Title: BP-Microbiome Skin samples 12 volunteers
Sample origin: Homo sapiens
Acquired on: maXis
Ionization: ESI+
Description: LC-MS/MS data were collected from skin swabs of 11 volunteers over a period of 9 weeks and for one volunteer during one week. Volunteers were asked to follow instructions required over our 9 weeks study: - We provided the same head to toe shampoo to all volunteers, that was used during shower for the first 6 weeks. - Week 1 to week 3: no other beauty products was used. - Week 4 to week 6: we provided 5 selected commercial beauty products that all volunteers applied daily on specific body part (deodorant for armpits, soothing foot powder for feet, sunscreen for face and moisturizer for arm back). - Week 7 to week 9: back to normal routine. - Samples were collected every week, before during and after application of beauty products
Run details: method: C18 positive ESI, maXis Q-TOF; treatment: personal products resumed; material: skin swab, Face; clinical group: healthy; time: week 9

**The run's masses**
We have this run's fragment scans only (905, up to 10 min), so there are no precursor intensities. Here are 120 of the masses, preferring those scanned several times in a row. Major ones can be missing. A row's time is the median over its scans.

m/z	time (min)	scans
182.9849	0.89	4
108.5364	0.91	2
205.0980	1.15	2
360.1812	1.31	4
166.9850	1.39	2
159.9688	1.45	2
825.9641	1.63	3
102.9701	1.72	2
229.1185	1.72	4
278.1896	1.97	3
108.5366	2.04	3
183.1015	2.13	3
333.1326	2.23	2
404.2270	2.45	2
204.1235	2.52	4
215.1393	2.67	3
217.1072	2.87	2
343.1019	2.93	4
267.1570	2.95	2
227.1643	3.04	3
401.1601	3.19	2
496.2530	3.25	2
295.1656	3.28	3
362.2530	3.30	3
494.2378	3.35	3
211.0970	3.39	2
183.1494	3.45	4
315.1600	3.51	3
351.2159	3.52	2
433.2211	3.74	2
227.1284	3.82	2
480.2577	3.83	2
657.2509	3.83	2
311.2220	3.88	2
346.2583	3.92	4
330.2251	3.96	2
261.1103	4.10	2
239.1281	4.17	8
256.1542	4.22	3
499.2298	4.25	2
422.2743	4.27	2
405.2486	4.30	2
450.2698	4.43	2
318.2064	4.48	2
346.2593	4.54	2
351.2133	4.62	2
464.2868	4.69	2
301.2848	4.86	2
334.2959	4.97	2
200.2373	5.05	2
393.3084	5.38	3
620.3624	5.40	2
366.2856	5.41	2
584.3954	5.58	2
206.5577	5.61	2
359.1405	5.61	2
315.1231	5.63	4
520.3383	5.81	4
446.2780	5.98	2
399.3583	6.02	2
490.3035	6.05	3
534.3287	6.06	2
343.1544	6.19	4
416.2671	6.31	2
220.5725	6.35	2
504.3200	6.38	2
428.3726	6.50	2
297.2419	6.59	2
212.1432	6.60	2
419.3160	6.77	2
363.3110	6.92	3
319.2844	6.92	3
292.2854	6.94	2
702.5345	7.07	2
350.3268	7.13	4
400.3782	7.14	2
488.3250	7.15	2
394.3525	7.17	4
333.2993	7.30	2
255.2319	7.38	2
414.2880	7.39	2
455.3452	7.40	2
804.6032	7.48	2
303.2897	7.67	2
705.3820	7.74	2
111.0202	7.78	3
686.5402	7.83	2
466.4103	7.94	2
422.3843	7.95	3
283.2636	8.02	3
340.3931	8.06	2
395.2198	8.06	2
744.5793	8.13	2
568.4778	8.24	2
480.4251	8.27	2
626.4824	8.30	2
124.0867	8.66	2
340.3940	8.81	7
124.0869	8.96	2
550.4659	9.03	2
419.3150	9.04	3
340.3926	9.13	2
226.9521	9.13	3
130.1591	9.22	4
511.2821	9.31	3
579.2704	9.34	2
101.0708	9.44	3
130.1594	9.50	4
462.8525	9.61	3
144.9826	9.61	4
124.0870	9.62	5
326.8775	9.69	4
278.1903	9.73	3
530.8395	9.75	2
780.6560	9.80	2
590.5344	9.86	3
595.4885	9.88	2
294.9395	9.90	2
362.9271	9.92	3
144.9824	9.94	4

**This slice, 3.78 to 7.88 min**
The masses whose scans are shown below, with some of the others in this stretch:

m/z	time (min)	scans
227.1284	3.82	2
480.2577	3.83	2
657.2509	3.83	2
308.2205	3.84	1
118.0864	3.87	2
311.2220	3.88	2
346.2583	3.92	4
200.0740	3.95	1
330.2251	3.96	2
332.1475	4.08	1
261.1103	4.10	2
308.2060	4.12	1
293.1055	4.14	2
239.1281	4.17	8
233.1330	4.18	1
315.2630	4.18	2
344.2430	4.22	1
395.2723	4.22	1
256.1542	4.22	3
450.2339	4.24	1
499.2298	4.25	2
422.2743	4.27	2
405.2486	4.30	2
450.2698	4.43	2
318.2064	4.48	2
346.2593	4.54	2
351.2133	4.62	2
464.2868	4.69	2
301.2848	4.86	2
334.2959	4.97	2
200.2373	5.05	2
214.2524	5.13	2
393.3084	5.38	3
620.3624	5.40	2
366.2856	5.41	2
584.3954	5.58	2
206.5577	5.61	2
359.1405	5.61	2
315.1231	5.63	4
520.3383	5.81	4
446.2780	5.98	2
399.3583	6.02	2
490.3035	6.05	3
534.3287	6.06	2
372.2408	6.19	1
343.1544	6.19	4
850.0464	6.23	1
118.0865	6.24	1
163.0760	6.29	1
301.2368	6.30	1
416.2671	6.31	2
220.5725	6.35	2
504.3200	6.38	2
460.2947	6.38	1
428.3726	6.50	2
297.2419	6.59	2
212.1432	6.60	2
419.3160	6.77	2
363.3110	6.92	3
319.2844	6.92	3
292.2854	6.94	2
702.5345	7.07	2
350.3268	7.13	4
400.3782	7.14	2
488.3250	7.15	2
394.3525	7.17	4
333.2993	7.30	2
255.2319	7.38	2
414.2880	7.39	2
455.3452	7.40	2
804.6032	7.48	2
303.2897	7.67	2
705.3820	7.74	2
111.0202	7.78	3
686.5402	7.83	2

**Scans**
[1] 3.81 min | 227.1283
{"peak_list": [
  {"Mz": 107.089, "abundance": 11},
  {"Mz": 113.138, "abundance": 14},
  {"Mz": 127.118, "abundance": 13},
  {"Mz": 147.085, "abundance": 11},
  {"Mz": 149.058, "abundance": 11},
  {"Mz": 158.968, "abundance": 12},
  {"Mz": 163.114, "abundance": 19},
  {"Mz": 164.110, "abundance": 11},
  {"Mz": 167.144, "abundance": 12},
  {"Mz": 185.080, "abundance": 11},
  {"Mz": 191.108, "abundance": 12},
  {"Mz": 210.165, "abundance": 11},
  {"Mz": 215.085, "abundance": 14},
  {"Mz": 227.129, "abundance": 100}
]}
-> Best ion formula, uncertain: C12H19O4+.

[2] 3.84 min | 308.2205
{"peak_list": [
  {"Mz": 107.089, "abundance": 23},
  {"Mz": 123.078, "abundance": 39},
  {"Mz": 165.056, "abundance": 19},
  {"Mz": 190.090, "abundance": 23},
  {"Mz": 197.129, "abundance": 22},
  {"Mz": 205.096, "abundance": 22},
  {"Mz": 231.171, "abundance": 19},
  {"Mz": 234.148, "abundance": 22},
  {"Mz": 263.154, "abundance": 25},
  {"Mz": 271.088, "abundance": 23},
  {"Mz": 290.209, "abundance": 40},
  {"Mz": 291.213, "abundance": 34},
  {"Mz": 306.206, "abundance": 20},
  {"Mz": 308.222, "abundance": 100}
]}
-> Best ion formula, uncertain: C18H30NO3+. This scan alone may not settle the call.

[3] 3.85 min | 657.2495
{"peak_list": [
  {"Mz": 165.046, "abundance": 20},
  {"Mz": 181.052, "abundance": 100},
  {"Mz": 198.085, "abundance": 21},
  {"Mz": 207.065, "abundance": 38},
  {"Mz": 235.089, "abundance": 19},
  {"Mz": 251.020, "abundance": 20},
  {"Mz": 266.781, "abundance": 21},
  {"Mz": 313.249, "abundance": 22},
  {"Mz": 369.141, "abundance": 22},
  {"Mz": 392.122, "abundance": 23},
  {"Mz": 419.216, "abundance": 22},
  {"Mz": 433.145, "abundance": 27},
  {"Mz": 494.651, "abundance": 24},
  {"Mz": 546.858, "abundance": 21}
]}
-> Best ion formula, uncertain: C34H41O13+. Another ion of the same compound would help confirm this. Some main peaks are unassigned, so the spectrum may be mixed.

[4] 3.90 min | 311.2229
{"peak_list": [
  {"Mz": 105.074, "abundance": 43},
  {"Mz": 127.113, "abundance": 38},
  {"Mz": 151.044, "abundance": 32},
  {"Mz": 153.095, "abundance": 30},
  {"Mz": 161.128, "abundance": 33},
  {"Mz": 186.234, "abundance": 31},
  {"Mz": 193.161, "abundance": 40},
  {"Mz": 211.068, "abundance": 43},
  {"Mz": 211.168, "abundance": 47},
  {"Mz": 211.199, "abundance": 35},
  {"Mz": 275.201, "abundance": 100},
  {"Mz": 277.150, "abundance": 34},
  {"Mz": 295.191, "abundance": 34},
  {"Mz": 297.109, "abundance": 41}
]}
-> Best ion formula, uncertain: C18H31O4+. This scan alone may not settle the call. Some main peaks are unassigned, so the spectrum may be mixed.

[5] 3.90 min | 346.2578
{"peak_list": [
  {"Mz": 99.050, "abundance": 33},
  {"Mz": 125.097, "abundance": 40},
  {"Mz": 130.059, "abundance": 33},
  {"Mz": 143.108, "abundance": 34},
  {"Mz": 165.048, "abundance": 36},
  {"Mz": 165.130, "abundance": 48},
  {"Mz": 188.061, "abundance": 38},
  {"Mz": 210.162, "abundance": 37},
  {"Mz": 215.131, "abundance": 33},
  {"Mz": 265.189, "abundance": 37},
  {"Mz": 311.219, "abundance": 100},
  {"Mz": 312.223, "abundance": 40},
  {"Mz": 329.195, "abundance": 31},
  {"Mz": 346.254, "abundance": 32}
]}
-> Best ion formula, uncertain: C18H36NO5+. This scan alone may not settle the call. Some main peaks are unassigned, so the spectrum may be mixed.

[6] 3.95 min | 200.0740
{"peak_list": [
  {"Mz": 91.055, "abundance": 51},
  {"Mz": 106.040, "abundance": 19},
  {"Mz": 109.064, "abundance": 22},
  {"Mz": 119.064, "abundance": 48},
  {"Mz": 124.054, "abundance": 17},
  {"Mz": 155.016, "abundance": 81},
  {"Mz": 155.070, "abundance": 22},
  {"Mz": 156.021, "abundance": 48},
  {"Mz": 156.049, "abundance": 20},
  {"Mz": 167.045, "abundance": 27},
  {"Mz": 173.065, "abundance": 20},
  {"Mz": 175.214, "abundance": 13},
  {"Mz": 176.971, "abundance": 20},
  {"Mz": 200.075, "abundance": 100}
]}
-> Likely formula C9H13NO2S ([M+H]+, ion C9H14NO2S+).

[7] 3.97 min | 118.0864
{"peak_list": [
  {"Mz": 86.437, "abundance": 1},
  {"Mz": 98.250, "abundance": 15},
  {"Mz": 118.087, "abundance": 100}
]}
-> Best ion formula, uncertain: C5H12NO2+. This scan alone may not settle the call.

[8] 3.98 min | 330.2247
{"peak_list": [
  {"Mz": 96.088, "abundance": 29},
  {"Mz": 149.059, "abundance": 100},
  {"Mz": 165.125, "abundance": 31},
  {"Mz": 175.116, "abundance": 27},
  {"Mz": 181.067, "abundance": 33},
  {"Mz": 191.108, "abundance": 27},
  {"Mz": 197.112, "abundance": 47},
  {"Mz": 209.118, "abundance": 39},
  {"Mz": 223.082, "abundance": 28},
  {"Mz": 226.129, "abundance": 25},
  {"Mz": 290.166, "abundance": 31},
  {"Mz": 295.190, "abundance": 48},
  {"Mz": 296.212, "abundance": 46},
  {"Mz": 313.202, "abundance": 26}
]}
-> Best ion formula, uncertain: C17H32NO5+. This scan alone may not settle the call. Some main peaks are unassigned, so the spectrum may be mixed.

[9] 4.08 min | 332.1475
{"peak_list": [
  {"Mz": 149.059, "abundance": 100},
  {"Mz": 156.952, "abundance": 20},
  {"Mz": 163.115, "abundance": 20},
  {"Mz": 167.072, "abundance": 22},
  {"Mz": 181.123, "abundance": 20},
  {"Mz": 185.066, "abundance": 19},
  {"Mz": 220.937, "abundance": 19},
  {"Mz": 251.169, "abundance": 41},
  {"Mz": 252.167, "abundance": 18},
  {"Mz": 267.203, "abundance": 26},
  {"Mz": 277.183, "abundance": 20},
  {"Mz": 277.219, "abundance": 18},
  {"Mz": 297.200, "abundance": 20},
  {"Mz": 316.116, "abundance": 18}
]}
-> Best ion formula, uncertain: C18H22NO5+. This scan alone may not settle the call. Some main peaks are unassigned, so the spectrum may be mixed.

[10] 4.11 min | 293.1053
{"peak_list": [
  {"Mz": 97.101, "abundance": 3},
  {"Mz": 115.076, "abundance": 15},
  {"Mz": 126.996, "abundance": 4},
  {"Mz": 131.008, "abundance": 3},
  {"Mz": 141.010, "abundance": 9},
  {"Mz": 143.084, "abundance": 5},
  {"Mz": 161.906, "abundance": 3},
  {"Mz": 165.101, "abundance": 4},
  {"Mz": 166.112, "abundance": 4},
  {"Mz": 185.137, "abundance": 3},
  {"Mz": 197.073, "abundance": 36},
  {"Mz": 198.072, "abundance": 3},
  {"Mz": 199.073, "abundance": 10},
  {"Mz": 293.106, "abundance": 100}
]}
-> Tentatively Climbazole, CC(C)(C)C(=O)C(Oc1ccc(Cl)cc1)n1ccnc1 (C15H17ClN2O2, [M+H]+). Class: Phenol ethers.
Ranked candidates for C15H17ClN2O2 [M+H]+: Climbazole, CC(C)(C)C(=O)C(Oc1ccc(Cl)cc1)n1ccnc1 0.62 | none of these 0.38
Peak assignments: 293.106 C15H18ClN2O2+ precursor | 197.073 C11H14ClO+ | 165.101 C9H13N2O+ | 143.084 C11H11+ | 141.010 C7H6ClO+ | 126.996 C6H4ClO+ | 115.076 C6H11O2+ | 97.101 C7H13+

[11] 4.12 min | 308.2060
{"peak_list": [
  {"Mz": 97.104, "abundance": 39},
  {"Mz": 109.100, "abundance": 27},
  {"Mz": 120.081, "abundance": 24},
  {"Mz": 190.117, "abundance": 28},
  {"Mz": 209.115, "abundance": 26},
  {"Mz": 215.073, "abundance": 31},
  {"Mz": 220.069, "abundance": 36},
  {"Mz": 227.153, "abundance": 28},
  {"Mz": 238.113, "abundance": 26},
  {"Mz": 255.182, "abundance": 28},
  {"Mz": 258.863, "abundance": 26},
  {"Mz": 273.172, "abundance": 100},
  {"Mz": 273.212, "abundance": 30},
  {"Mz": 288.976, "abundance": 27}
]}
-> Best ion formula, uncertain: C14H30NO6+. This scan alone may not settle the call. Some main peaks are unassigned, so the spectrum may be mixed.

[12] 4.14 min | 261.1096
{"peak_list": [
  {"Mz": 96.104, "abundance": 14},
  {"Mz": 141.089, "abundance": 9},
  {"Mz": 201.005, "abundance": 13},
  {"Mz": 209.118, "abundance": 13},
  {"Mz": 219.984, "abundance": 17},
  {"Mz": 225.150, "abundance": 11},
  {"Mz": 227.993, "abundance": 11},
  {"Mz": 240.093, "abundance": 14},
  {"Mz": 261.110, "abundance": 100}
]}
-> Best ion formula, uncertain: C13H18NaO4+. This scan alone may not settle the call.

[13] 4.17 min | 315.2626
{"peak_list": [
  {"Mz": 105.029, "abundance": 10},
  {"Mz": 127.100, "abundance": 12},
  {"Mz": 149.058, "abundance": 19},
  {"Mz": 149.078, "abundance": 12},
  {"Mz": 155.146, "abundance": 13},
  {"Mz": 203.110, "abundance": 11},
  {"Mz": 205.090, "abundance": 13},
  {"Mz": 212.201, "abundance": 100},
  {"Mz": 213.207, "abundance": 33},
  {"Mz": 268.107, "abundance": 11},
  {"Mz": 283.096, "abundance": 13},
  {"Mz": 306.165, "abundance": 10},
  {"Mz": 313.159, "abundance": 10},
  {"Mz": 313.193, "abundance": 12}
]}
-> Ion formula C17H35N2O3+; adduct and structure open. This scan alone may not settle the call.
Ranked candidates for C17H34N2O3 [M+H]+: 2-[3-(decanoylamino)propyl-dimethylazaniumyl]acetate, CCCCCCCCCC(=O)NCCC[N+](C)(C)CC(=O)[O-] 0.43 | none of these 0.57
Peak assignments: 212.201 C13H26NO+ | 149.058 C9H9O2+ | 105.029 C2H5N2O3+

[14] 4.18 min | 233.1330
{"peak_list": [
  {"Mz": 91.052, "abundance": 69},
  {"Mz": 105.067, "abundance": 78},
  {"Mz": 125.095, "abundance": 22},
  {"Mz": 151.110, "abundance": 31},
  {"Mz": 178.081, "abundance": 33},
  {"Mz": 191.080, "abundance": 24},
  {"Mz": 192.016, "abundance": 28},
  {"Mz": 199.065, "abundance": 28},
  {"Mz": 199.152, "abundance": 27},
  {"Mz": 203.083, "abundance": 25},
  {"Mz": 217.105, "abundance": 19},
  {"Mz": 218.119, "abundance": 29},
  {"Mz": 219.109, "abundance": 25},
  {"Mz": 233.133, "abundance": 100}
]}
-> Best ion formula, uncertain: C18H17+. This scan alone may not settle the call. Some main peaks are unassigned, so the spectrum may be mixed.

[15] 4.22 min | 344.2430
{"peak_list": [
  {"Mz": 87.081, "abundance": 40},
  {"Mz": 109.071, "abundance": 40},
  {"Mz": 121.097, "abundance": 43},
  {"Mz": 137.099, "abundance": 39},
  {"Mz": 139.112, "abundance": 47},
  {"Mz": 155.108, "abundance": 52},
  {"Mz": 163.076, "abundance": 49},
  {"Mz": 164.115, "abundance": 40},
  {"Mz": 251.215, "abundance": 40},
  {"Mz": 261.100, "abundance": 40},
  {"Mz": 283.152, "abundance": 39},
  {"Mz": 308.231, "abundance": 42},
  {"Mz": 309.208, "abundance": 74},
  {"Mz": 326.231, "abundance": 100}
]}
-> Best ion formula, uncertain: C18H34NO5+. Some main peaks are unassigned, so the spectrum may be mixed.

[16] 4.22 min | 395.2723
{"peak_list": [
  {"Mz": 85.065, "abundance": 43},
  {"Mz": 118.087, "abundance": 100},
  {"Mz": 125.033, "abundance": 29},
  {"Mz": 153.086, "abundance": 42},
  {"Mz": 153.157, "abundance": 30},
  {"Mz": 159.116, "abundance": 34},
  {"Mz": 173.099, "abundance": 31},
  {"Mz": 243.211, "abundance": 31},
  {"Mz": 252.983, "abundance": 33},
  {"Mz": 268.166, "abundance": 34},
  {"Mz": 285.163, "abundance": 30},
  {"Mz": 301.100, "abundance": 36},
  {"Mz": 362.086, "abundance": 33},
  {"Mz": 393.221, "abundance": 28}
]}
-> By mass alone: 118.087 C5H12NO2+.

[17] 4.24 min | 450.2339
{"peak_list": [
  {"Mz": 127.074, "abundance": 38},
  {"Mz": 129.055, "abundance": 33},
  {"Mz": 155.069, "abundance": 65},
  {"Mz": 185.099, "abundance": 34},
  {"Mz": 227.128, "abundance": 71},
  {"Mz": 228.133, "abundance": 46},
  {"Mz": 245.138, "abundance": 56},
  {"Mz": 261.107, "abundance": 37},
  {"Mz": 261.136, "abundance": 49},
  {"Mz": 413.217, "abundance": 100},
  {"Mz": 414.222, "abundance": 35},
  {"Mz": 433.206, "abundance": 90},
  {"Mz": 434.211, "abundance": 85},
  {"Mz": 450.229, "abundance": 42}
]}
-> Ion formula C20H36NO10+; adduct and structure open. This scan alone may not settle the call.

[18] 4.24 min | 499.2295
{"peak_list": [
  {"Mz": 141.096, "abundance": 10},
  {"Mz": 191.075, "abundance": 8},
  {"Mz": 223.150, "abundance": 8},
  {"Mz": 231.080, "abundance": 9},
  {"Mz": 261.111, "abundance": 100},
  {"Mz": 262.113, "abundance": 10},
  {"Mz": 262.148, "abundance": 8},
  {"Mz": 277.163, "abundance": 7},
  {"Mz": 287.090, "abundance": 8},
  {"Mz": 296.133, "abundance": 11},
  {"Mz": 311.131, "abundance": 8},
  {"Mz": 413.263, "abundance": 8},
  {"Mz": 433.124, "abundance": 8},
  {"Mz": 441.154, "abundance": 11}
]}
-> Best ion formula, uncertain: C26H36NaO8+.
Peak assignments: 441.154 C22H26NaO8+ | 277.163 C13H25O6+

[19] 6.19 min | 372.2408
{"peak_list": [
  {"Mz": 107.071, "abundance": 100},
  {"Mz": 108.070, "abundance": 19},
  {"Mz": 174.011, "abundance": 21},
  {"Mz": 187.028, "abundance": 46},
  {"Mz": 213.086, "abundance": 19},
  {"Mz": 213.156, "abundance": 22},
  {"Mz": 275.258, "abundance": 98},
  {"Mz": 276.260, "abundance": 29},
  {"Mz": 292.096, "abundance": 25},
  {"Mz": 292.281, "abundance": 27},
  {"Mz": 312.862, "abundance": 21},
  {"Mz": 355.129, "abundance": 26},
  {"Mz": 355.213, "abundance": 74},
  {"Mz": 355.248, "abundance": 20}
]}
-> Ion formula C16H38NO6S+; adduct and structure open. This scan alone may not settle the call.

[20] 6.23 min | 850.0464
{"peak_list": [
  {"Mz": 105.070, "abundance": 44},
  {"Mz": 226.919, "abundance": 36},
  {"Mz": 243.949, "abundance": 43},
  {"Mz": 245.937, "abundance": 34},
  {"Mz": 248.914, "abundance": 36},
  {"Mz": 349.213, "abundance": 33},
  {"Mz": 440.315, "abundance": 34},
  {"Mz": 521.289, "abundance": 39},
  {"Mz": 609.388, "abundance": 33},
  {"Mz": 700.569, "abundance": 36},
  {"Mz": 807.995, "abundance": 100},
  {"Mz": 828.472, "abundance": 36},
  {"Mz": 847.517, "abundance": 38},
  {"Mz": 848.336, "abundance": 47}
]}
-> Mass differences fit C3H6 to 807.995. By mass alone: 105.070 C8H9+.

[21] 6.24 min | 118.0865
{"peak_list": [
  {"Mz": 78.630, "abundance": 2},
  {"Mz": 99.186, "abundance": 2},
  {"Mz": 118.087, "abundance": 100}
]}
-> Ion formula C5H12NO2+; adduct and structure open. This scan alone may not settle the call.

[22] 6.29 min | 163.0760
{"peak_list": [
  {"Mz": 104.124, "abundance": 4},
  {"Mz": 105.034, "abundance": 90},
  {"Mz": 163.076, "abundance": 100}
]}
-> Ion formula C10H11O2+; adduct and structure open. This scan alone may not settle the call.
Ranked candidates for C10H10O2 [M+H]+: Benzoylacetone, CC(=O)CC(=O)c1ccccc1 0.26 | Allyl benzoate, C=CCOC(=O)c1ccccc1 0.13 | cyclopropyl benzoate, O=C(OC1CC1)c1ccccc1 0.03 | none of these 0.58
Peak assignments: 163.076 C10H11O2+ precursor | 105.034 C7H5O+

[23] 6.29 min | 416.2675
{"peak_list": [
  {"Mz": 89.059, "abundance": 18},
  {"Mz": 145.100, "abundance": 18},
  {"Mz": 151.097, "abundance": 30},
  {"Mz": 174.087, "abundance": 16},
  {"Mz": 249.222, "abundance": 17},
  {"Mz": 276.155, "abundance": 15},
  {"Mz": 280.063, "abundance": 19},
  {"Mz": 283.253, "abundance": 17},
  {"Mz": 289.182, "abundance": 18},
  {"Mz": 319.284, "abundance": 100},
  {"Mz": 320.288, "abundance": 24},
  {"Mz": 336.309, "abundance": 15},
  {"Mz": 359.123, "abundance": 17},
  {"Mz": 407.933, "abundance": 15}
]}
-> Ion formula C18H42NO7S+; adduct and structure open. This scan alone may not settle the call.

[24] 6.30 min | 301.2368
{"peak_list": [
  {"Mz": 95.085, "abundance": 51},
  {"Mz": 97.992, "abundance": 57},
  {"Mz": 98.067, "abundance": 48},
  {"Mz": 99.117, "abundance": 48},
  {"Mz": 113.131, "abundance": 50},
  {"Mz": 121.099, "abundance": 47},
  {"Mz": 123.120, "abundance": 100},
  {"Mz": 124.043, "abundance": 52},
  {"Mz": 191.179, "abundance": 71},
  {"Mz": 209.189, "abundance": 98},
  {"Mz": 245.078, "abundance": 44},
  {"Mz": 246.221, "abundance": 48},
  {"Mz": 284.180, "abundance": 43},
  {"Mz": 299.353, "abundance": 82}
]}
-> Best ion formula, uncertain: C17H33O4+. Some main peaks are unassigned, so the spectrum may be mixed.

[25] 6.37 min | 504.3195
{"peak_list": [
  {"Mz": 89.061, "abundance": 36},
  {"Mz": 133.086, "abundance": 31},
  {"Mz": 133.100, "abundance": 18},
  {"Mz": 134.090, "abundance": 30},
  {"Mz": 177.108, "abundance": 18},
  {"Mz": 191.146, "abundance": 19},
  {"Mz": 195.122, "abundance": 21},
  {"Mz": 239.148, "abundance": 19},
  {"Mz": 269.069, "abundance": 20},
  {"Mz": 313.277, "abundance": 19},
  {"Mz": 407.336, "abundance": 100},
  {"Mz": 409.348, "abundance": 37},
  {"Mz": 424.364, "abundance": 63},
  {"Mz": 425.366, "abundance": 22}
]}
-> Best ion formula, uncertain: C22H50NO9S+. This scan alone may not settle the call.

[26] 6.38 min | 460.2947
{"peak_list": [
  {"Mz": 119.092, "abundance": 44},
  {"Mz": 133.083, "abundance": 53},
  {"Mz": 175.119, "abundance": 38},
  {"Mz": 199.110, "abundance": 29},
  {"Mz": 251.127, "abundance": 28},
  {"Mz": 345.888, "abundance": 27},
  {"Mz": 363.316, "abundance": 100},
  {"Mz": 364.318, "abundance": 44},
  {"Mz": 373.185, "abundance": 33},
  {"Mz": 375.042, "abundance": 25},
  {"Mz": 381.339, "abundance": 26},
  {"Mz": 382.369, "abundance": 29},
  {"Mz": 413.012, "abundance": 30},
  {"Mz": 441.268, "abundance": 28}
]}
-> Ion formula C20H46NO8S+; adduct and structure open. This scan alone may not settle the call.

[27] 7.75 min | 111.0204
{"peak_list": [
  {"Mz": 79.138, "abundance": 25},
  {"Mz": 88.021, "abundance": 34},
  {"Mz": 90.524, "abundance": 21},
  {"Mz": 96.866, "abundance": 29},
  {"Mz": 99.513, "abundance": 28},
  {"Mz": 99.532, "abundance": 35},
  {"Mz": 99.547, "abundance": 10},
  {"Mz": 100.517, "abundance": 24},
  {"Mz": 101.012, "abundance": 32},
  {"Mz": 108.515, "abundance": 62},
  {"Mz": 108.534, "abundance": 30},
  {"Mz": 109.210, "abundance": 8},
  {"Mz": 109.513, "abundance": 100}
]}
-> Best ion formula, uncertain: C2H8O3P+. This scan alone may not settle the call. Some main peaks are unassigned, so the spectrum may be mixed.

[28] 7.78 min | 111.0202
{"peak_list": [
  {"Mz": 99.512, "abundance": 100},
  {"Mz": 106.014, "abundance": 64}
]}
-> Best ion formula, uncertain: C2H8O3P+. This scan alone may not settle the call. Some main peaks are unassigned, so the spectrum may be mixed.

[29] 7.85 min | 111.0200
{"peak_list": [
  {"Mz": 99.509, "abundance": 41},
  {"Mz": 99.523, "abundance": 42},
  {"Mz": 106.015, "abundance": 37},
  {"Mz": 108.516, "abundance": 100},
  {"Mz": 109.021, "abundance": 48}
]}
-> Best ion formula, uncertain: C2H8O3P+. This scan alone may not settle the call. Some main peaks are unassigned, so the spectrum may be mixed.

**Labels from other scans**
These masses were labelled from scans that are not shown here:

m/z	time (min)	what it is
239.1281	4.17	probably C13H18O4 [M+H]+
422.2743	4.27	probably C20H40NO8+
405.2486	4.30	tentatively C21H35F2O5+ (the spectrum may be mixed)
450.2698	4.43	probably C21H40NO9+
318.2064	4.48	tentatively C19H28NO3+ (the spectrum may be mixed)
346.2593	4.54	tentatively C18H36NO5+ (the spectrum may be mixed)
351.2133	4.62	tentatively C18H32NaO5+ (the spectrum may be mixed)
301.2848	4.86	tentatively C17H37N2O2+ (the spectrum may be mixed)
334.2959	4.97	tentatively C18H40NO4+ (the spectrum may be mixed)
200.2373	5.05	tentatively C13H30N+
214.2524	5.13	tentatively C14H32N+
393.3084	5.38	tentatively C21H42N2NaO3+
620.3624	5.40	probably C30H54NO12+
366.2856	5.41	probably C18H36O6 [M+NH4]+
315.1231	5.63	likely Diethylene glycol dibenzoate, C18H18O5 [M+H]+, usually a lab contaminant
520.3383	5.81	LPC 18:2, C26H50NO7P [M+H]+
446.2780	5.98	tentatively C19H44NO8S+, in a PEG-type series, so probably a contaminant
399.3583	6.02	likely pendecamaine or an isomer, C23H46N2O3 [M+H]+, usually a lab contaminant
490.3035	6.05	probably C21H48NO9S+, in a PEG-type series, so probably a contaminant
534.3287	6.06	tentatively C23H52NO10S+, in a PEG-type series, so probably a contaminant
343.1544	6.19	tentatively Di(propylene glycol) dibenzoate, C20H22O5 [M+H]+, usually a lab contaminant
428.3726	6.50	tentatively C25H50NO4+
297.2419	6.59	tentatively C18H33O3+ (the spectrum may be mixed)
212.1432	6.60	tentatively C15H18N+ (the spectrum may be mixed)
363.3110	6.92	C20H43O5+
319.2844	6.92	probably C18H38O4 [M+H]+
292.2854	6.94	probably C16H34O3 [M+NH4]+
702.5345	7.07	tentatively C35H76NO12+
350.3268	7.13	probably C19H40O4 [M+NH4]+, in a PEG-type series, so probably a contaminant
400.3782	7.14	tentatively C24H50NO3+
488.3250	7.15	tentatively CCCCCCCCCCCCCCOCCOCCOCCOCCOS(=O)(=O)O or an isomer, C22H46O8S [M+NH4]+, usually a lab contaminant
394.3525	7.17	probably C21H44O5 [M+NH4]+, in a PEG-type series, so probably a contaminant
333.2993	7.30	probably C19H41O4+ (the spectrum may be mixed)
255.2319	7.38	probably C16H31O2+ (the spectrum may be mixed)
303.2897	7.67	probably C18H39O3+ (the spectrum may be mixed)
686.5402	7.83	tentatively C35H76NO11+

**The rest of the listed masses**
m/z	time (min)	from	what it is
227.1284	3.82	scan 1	tentatively C12H19O4+
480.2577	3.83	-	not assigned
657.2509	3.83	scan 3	tentatively C34H41O13+ (the spectrum may be mixed)
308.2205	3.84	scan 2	tentatively C18H30NO3+
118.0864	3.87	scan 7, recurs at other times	tentatively C5H12NO2+ (perhaps background, or a peak's tail)
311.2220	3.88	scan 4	tentatively C18H31O4+ (the spectrum may be mixed)
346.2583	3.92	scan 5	tentatively C18H36NO5+ (the spectrum may be mixed)
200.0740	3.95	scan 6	probably C9H13NO2S [M+H]+
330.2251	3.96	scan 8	tentatively C17H32NO5+ (the spectrum may be mixed)
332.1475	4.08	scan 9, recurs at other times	tentatively C18H22NO5+ (the spectrum may be mixed) (perhaps background, or a peak's tail)
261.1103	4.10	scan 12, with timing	probably [M+Na]+ of the molecule that gives 239.1281 (C13H18O4)
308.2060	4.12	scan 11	tentatively C14H30NO6+ (the spectrum may be mixed)
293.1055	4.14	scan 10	tentatively Climbazole, C15H17ClN2O2 [M+H]+
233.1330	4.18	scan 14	tentatively C18H17+ (the spectrum may be mixed)
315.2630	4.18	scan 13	probably C17H35N2O3+
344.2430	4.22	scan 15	tentatively C18H34NO5+ (the spectrum may be mixed)
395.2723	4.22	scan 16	not assigned
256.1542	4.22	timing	probably [M+NH4]+ of the molecule that gives 239.1281 (C13H18O4)
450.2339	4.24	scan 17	probably C20H36NO10+
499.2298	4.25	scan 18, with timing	probably [2M+Na]+ of the molecule that gives 239.1281 (C13H18O4)
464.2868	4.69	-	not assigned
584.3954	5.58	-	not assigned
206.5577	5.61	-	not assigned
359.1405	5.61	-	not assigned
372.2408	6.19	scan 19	probably C16H38NO6S+, in a PEG-type series, so probably a contaminant
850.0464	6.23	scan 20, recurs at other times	not assigned (perhaps background, or a peak's tail)
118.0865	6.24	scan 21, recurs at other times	probably C5H12NO2+ (perhaps background, or a peak's tail)
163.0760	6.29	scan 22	probably C10H11O2+
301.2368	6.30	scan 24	tentatively C17H33O4+ (the spectrum may be mixed)
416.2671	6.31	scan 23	probably C18H42NO7S+, in a PEG-type series, so probably a contaminant
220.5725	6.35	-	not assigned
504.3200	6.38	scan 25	tentatively C22H50NO9S+, in a PEG-type series, so probably a contaminant
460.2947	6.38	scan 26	probably C20H46NO8S+, in a PEG-type series, so probably a contaminant
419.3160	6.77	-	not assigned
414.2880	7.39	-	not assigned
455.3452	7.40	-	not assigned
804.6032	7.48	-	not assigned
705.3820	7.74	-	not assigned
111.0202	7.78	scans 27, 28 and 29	tentatively C2H8O3P+ (the spectrum may be mixed)

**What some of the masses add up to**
- At 4.17 min, 4 masses probably come from one molecule, C13H18O4: 239.1281 [M+H]+, 261.1103 [M+Na]+, 256.1542 [M+NH4]+ and 499.2298 [2M+Na]+.